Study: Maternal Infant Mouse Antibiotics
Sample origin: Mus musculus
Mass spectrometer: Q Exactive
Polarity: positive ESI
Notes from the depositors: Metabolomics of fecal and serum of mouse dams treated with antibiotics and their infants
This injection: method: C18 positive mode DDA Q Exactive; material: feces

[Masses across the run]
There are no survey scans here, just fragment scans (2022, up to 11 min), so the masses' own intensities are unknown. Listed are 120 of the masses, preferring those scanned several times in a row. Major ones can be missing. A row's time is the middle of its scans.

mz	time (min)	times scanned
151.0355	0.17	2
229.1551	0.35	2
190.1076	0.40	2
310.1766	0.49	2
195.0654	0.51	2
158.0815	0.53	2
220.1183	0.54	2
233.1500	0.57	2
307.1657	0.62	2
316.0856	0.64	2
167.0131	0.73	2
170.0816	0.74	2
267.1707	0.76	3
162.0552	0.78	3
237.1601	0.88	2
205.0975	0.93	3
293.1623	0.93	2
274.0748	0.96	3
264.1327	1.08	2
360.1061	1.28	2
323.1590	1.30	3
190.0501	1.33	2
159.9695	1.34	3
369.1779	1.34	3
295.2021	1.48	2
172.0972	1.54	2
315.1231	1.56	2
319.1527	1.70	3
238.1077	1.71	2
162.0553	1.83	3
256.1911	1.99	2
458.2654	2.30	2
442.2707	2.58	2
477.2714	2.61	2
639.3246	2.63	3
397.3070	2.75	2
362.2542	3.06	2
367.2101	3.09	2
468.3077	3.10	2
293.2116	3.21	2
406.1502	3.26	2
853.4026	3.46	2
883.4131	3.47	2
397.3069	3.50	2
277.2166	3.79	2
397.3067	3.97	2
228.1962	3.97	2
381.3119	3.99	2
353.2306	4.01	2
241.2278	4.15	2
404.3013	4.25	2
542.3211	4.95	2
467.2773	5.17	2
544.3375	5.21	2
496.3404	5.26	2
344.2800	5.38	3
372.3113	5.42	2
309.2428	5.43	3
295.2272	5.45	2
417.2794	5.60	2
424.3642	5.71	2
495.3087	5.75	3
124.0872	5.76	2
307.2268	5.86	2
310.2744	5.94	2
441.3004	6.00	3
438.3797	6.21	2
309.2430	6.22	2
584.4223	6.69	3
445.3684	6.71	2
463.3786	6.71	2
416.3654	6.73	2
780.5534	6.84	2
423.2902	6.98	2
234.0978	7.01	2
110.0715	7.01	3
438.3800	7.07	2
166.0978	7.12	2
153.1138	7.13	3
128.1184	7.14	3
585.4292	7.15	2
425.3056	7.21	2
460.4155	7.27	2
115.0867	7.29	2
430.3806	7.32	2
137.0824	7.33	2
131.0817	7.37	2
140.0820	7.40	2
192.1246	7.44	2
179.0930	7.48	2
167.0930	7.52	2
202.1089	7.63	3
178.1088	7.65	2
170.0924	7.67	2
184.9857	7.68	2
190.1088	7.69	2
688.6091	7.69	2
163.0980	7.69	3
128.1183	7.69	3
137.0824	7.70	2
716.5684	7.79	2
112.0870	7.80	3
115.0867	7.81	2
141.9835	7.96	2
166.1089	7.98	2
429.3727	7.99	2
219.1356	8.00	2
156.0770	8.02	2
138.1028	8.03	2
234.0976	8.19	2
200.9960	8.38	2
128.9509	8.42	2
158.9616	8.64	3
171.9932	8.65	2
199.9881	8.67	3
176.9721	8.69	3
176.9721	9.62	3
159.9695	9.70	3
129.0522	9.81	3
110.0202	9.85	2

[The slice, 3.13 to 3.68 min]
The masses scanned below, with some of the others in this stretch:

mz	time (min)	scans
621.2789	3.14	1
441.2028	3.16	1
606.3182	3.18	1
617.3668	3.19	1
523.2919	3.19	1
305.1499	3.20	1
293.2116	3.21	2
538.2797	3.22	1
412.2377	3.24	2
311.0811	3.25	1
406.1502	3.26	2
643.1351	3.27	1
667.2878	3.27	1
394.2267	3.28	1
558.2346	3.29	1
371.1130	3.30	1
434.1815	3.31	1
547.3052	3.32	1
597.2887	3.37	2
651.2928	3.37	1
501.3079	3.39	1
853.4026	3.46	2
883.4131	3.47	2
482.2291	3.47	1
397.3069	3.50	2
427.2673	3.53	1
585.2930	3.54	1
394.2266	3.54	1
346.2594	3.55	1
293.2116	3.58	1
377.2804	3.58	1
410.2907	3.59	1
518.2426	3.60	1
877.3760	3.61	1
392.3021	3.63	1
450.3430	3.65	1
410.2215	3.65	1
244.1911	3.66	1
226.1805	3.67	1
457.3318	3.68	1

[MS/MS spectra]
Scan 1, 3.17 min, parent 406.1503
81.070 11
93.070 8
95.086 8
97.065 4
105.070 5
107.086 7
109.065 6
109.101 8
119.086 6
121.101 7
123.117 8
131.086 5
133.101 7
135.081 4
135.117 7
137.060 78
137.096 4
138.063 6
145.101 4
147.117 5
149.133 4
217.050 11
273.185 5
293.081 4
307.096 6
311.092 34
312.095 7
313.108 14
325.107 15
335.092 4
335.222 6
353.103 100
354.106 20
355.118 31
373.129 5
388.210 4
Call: Best ion formula, uncertain: C20H24NO8+.
Assigned peaks: 81.070 C6H9+; 93.070 C7H9+; 95.086 C7H11+; 105.070 C8H9+; 107.086 C8H11+; 109.065 C7H9O+; 109.101 C8H13+; 119.086 C9H11+; 123.117 C9H15+; 131.086 C10H11+; 133.101 C10H13+; 135.117 C10H15+; 137.060 C8H9O2+; 137.096 C9H13O+; 147.117 C11H15+; 149.133 C11H17+; 217.050 C12H9O4+; 293.081 C18H13O4+; 307.096 C19H15O4+; 311.092 C18H15O5+; 313.108 C18H17O5+ (C2H7NO3 lost); 325.107 C19H17O5+; 353.103 C20H17O6+ (2 H2O + NH3 lost)

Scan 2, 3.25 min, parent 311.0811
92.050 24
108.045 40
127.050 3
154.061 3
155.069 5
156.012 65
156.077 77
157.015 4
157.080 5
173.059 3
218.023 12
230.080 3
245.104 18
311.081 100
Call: Neutral formula C12H14N4O4S ([M+H]+); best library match Sulfadimethoxine, SMILES COc1cc(NS(=O)(=O)c2ccc(N)cc2)nc(OC)n1. Alternative with the same formula: Sulfadoxine (COc1ncnc(NS(=O)(=O)c2ccc(N)cc2)c1OC). Class: Benzenoids > Benzene and substituted derivatives.
Assigned peaks: 92.050 C6H6N+; 108.045 C6H6NO+; 127.050 C5H7N2O2+; 154.061 C6H8N3O2+; 156.012 C6H6NO2S+; 156.077 C6H10N3O2+; 218.023 C6H8N3O4S+ (C6H7N lost); 245.104 C12H13N4O2+ (H2O2S lost); 311.081 precursor

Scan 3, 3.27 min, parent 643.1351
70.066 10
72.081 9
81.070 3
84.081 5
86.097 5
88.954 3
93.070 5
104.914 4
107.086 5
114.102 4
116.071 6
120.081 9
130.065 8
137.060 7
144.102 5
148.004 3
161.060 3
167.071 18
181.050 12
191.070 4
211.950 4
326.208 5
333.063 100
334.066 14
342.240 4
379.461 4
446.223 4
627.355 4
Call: Elutes with scan 2, and the two masses fit one molecule, C12H14N4O4S, as [M+H]+ there and [2M+Na]+ here. Tentatively Sulfadimethoxine, COc1cc(NS(=O)(=O)c2ccc(N)cc2)nc(OC)n1 (C12H14N4O4S, [2M+Na]+). Another ion of the same compound would help confirm this.
Assigned peaks: 70.066 C4H8N+; 72.081 C4H10N+; 84.081 C5H10N+; 86.097 C5H12N+; 93.070 C7H9+; 107.086 C8H11+; 116.071 C5H10NO2+; 120.081 C8H10N+; 130.065 C9H8N+; 144.102 C7H14NO2+; 191.070 C11H11O3+

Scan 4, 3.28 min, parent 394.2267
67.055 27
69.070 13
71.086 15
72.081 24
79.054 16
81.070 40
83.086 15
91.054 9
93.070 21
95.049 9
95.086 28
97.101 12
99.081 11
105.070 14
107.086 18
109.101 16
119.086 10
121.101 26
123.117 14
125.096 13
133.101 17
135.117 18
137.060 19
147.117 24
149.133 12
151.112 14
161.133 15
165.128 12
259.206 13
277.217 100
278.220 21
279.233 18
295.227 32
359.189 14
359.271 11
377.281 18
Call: Best ion formula, uncertain: C18H36NO6S+.
Assigned peaks: 67.055 C5H7+; 69.070 C5H9+; 71.086 C5H11+; 72.081 C4H10N+; 79.054 C6H7+; 81.070 C6H9+; 83.086 C6H11+; 91.054 C7H7+; 93.070 C7H9+; 95.049 C6H7O+; 95.086 C7H11+; 97.101 C7H13+; 99.081 C6H11O+; 105.070 C8H9+; 107.086 C8H11+; 109.101 C8H13+; 119.086 C9H11+; 123.117 C9H15+; 125.096 C8H13O+; 133.101 C10H13+; 135.117 C10H15+; 137.060 C8H9O2+; 147.117 C11H15+; 149.133 C11H17+; 151.112 C10H15O+; 161.133 C12H17+; 165.128 C11H17O+; 295.227 C18H31O3+; 359.189 C18H31O5S+ (H2O + NH3 lost)

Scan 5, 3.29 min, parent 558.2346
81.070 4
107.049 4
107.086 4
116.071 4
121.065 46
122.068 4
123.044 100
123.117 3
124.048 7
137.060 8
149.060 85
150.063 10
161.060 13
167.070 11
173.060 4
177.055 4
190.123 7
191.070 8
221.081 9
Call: Candidate ion formulas, none certain: C29H36NO10+, score 0.79. If C29H36NO10+: peaks explained: 221.081 C12H13O4+, 191.070 C11H11O3+, 190.123 C12H16NO+, 167.070 C9H11O3+, 161.060 C10H9O2+, 149.060 C9H9O2+, 137.060 C8H9O2+, 123.044 C7H7O2+, 121.065 C8H9O+, 107.086 C8H11+, 107.049 C7H7O+. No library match.

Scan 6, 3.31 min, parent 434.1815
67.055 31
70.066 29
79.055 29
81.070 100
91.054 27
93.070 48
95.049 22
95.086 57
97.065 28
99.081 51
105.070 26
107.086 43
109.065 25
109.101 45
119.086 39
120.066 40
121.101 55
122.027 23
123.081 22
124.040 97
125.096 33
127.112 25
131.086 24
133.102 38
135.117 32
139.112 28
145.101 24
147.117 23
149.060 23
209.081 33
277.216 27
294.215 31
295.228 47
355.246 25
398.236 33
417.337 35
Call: Candidate ion formulas, none certain: C22H28NO8+, score 0.65. If C22H28NO8+: peaks explained: 209.081 C11H13O4+, 149.060 C9H9O2+, 147.117 C11H15+, 145.101 C11H13+, 139.112 C9H15O+, 135.117 C10H15+, 133.102 C10H13+, 131.086 C10H11+, 127.112 C8H15O+, 125.096 C8H13O+, 123.081 C8H11O+, 119.086 C9H11+, 109.101 C8H13+, 109.065 C7H9O+, 107.086 C8H11+, 105.070 C8H9+, 99.081 C6H11O+, 97.065 C6H9O+, 95.086 C7H11+, 95.049 C6H7O+, 93.070 C7H9+, 91.054 C7H7+, 81.070 C6H9+, 79.055 C6H7+, 67.055 C5H7+. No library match.

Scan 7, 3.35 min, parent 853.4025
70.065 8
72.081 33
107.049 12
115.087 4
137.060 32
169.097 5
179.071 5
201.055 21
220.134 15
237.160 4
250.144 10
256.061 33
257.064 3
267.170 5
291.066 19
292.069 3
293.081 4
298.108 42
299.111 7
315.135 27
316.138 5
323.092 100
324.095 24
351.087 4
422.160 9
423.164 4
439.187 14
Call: By mass alone: 169.097 C8H13N2O2+, 137.060 C8H9O2+, 107.049 C7H7O+, 72.081 C4H10N+, 70.065 C4H8N+. No confident formula. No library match.

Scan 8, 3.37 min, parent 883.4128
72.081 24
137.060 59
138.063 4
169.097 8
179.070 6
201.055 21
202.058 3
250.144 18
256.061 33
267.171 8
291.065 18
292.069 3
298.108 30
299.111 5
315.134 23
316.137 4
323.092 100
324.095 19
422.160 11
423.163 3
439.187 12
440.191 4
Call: By mass alone: 169.097 C8H13N2O2+, 137.060 C8H9O2+, 72.081 C4H10N+. No confident formula. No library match.

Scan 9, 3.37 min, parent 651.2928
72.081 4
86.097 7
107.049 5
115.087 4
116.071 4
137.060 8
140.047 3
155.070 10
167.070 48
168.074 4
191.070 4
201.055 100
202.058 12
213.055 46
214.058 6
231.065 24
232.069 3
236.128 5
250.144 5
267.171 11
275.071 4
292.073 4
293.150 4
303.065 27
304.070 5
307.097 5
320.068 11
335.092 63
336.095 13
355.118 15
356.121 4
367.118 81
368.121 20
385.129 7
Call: Best ion formula, uncertain: C35H43N2O10+.
Assigned peaks: 72.081 C4H10N+; 86.097 C5H12N+; 107.049 C7H7O+; 137.060 C8H9O2+; 155.070 C8H11O3+; 167.070 C9H11O3+; 191.070 C11H11O3+; 201.055 C12H9O3+; 213.055 C13H9O3+; 231.065 C13H11O4+; 236.128 C13H18NO3+; 250.144 C14H20NO3+; 267.171 C14H23N2O3+; 275.071 C18H11O3+; 293.150 C15H21N2O4+; 303.065 C19H11O4+; 307.097 C19H15O4+; 320.068 C19H12O5+•; 335.092 C20H15O5+; 355.118 C20H19O6+; 367.118 C21H19O6+; 385.129 C21H21O7+

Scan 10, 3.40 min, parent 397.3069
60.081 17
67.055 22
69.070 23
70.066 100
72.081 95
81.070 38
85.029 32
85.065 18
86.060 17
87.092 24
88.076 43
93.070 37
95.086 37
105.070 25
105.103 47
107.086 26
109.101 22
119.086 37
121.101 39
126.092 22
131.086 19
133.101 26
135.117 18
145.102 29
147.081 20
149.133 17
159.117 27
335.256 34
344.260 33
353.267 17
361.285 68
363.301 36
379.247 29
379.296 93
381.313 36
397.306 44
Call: Composition C22H41N2O4+; not identified further. This scan alone may not settle the call.
Assigned peaks: 60.081 C3H10N+; 67.055 C5H7+; 69.070 C5H9+; 70.066 C4H8N+; 72.081 C4H10N+; 81.070 C6H9+; 85.029 C4H5O2+; 85.065 C5H9O+; 86.060 C4H8NO+; 87.092 C4H11N2+; 88.076 C4H10NO+; 93.070 C7H9+; 95.086 C7H11+; 105.070 C8H9+; 105.103 C4H13N2O+; 107.086 C8H11+; 109.101 C8H13+; 119.086 C9H11+; 126.092 C7H12NO+; 131.086 C10H11+; 133.101 C10H13+; 135.117 C10H15+; 145.102 C11H13+; 147.081 C10H11O+; 149.133 C11H17+; 159.117 C12H15+; 344.260 C22H34NO2+ (2 H2O + NH3 lost); 361.285 C22H37N2O2+ (2 H2O lost); 379.296 C22H39N2O3+ (H2O lost); 397.306 precursor

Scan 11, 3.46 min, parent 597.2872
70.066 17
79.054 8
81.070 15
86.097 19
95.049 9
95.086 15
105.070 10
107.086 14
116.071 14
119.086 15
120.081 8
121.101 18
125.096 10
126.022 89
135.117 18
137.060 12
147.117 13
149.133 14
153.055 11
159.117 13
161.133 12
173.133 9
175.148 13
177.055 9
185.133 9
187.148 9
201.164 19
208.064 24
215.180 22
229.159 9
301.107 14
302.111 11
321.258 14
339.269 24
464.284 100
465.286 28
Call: Composition C26H49N2O9S2+; not identified further. Class: Steroids and steroid derivatives.
Assigned peaks: 70.066 C4H8N+; 79.054 C6H7+; 81.070 C6H9+; 86.097 C5H12N+; 95.049 C6H7O+; 95.086 C7H11+; 105.070 C8H9+; 107.086 C8H11+; 116.071 C5H10NO2+; 119.086 C9H11+; 120.081 C8H10N+; 125.096 C8H13O+; 126.022 C2H8NO3S+; 135.117 C10H15+; 137.060 C8H9O2+; 147.117 C11H15+; 149.133 C11H17+; 153.055 C8H9O3+; 159.117 C12H15+; 161.133 C12H17+; 173.133 C13H17+; 175.148 C13H19+; 177.055 C10H9O3+; 185.133 C14H17+; 187.148 C14H19+; 201.164 C15H21+; 208.064 C7H14NO4S+; 215.180 C16H23+; 229.159 C16H21O+; 339.269 C24H35O+

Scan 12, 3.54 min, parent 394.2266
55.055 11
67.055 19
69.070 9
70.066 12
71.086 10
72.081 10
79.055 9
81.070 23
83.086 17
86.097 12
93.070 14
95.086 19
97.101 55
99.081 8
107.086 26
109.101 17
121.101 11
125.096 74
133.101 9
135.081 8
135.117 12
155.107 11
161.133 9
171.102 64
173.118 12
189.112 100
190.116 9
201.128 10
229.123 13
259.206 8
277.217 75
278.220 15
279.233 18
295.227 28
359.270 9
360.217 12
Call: Likely formula C18H32O6S ([M+NH4]+, ion C18H36NO6S+). This scan alone may not settle the call.
Assigned peaks: 55.055 C4H7+; 67.055 C5H7+; 69.070 C5H9+; 71.086 C5H11+; 79.055 C6H7+; 81.070 C6H9+; 83.086 C6H11+; 93.070 C7H9+; 95.086 C7H11+; 97.101 C7H13+; 99.081 C6H11O+; 107.086 C8H11+; 109.101 C8H13+; 125.096 C8H13O+; 133.101 C10H13+; 135.081 C9H11O+; 135.117 C10H15+; 155.107 C9H15O2+; 161.133 C12H17+; 171.102 C9H15O3+; 173.118 C9H17O3+; 189.112 C9H17O4+; 201.128 C14H17O+; 229.123 C15H17O2+; 295.227 C18H31O3+

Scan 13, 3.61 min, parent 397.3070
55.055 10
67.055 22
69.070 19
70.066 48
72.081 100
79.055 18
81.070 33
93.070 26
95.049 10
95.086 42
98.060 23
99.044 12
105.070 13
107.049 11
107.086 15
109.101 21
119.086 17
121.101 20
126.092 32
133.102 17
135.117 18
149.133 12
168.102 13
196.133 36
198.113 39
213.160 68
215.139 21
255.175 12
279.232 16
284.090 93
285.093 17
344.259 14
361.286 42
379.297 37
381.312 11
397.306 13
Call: Best ion formula, uncertain: C22H41N2O4+.
Assigned peaks: 55.055 C4H7+; 67.055 C5H7+; 69.070 C5H9+; 70.066 C4H8N+; 72.081 C4H10N+; 79.055 C6H7+; 81.070 C6H9+; 93.070 C7H9+; 95.049 C6H7O+; 95.086 C7H11+; 98.060 C5H8NO+; 99.044 C5H7O2+; 105.070 C8H9+; 107.049 C7H7O+; 107.086 C8H11+; 109.101 C8H13+; 119.086 C9H11+; 126.092 C7H12NO+; 133.102 C10H13+; 135.117 C10H15+; 149.133 C11H17+; 168.102 C9H14NO2+; 196.133 C11H18NO2+; 198.113 C10H16NO3+; 213.160 C11H21N2O2+; 215.139 C10H19N2O3+; 279.232 C18H31O2+; 344.259 C22H34NO2+ (2 H2O + NH3 lost); 361.286 C22H37N2O2+ (2 H2O lost); 397.306 precursor

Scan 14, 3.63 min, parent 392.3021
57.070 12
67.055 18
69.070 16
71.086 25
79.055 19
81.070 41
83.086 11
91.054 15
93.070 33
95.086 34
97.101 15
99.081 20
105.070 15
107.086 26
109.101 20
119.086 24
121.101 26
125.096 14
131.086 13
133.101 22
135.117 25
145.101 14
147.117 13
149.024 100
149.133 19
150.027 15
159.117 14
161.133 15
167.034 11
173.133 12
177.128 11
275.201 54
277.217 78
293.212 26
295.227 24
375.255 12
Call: By mass alone: 173.133 C13H17+, 161.133 C12H17+, 159.117 C12H15+, 149.133 C11H17+, 147.117 C11H15+, 145.101 C11H13+, 135.117 C10H15+, 133.101 C10H13+, 131.086 C10H11+, 125.096 C8H13O+, 119.086 C9H11+, 109.101 C8H13+, 107.086 C8H11+, 105.070 C8H9+, 99.081 C6H11O+, 97.101 C7H13+, 95.086 C7H11+, 93.070 C7H9+, 91.054 C7H7+, 83.086 C6H11+, 81.070 C6H9+, 79.055 C6H7+, 71.086 C5H11+, 69.070 C5H9+, 67.055 C5H7+, 57.070 C4H9+. No confident formula. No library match.

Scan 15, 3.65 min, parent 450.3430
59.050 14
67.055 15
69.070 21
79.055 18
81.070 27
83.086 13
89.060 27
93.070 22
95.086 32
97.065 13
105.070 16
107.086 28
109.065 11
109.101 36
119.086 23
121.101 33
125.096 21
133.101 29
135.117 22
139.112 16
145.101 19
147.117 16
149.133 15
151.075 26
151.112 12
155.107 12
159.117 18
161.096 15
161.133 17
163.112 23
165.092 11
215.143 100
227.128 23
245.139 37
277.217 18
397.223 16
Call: Candidate ion formulas, none certain: C23H48NO7+, score 0.84. If C23H48NO7+: assigned ions: 245.139 C12H21O5+, 227.128 C12H19O4+, 215.143 C15H19O+, 165.092 C10H13O2+, 163.112 C11H15O+, 161.133 C12H17+, 161.096 C11H13O+, 159.117 C12H15+, 155.107 C9H15O2+, 151.112 C10H15O+, 151.075 C9H11O2+, 149.133 C11H17+, 147.117 C11H15+, 145.101 C11H13+, 139.112 C9H15O+, 135.117 C10H15+, 133.101 C10H13+, 125.096 C8H13O+, 119.086 C9H11+, 109.101 C8H13+, 109.065 C7H9O+, 107.086 C8H11+, 105.070 C8H9+, 97.065 C6H9O+, 95.086 C7H11+, 93.070 C7H9+, 89.060 C4H9O2+, 83.086 C6H11+, 81.070 C6H9+, 79.055 C6H7+, 69.070 C5H9+, 67.055 C5H7+, 59.050 C3H7O+. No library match.

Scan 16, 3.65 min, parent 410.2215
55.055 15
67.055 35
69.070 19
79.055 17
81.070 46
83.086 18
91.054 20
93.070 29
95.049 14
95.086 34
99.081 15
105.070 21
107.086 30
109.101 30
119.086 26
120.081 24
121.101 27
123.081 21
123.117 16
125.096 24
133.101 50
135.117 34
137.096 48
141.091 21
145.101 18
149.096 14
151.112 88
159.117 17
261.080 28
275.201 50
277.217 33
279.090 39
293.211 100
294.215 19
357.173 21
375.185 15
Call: Best ion formula, uncertain: C18H36NO7S+.
Assigned peaks: 55.055 C4H7+; 67.055 C5H7+; 69.070 C5H9+; 79.055 C6H7+; 81.070 C6H9+; 83.086 C6H11+; 91.054 C7H7+; 93.070 C7H9+; 95.049 C6H7O+; 95.086 C7H11+; 99.081 C6H11O+; 105.070 C8H9+; 107.086 C8H11+; 109.101 C8H13+; 119.086 C9H11+; 123.081 C8H11O+; 123.117 C9H15+; 125.096 C8H13O+; 133.101 C10H13+; 135.117 C10H15+; 137.096 C9H13O+; 141.091 C8H13O2+; 145.101 C11H13+; 149.096 C10H13O+; 151.112 C10H15O+; 159.117 C12H15+; 279.090 C11H19O6S+; 357.173 C18H29O5S+ (2 H2O + NH3 lost); 375.185 C18H31O6S+ (H2O + NH3 lost)

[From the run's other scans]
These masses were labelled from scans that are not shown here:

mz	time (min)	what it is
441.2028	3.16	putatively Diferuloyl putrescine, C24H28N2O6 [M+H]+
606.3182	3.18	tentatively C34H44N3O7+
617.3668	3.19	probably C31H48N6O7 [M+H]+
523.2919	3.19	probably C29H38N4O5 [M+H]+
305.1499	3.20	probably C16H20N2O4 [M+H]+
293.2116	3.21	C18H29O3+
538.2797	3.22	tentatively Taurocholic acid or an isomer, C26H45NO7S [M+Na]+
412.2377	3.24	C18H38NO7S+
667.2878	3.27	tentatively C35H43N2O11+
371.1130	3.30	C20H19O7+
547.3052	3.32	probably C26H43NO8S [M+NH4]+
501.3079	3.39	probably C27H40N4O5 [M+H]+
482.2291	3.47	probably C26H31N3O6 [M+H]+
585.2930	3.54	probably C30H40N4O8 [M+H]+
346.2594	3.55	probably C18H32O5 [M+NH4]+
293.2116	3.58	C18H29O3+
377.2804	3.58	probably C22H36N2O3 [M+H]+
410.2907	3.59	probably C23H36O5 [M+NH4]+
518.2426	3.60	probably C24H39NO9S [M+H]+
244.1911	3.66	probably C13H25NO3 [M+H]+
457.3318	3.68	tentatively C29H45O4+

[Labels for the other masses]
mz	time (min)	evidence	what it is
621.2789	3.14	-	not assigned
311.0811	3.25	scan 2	putatively Sulfadimethoxine or an isomer, C12H14N4O4S [M+H]+, often an added standard
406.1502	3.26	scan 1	tentatively C20H24NO8+
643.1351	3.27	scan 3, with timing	probably [2M+Na]+ of the molecule that gives 311.0811 (putatively Sulfadimethoxine or an isomer), often an added standard
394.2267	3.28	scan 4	tentatively C18H36NO6S+
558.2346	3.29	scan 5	not assigned
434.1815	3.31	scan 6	not assigned
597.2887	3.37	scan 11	C26H49N2O9S2+
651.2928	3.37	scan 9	tentatively C35H43N2O10+
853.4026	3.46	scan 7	not assigned
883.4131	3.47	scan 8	not assigned
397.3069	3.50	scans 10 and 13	probably C22H41N2O4+
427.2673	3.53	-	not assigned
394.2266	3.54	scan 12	probably C18H32O6S [M+NH4]+
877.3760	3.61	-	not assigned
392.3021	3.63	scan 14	not assigned
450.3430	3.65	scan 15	not assigned
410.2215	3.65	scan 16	tentatively C18H36NO7S+
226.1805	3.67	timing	probably [M+H-H2O]+ of the molecule that gives 244.1911 (C13H25NO3)

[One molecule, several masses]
- At 3.25 min, 2 masses probably come from one molecule, putatively Sulfadimethoxine or an isomer (C12H14N4O4S), often an added standard: 311.0811 [M+H]+ and 643.1351 [2M+Na]+.
- At 3.66 min, 2 masses probably come from one molecule, C13H25NO3: 244.1911 [M+H]+ and 226.1805 [M+H-H2O]+.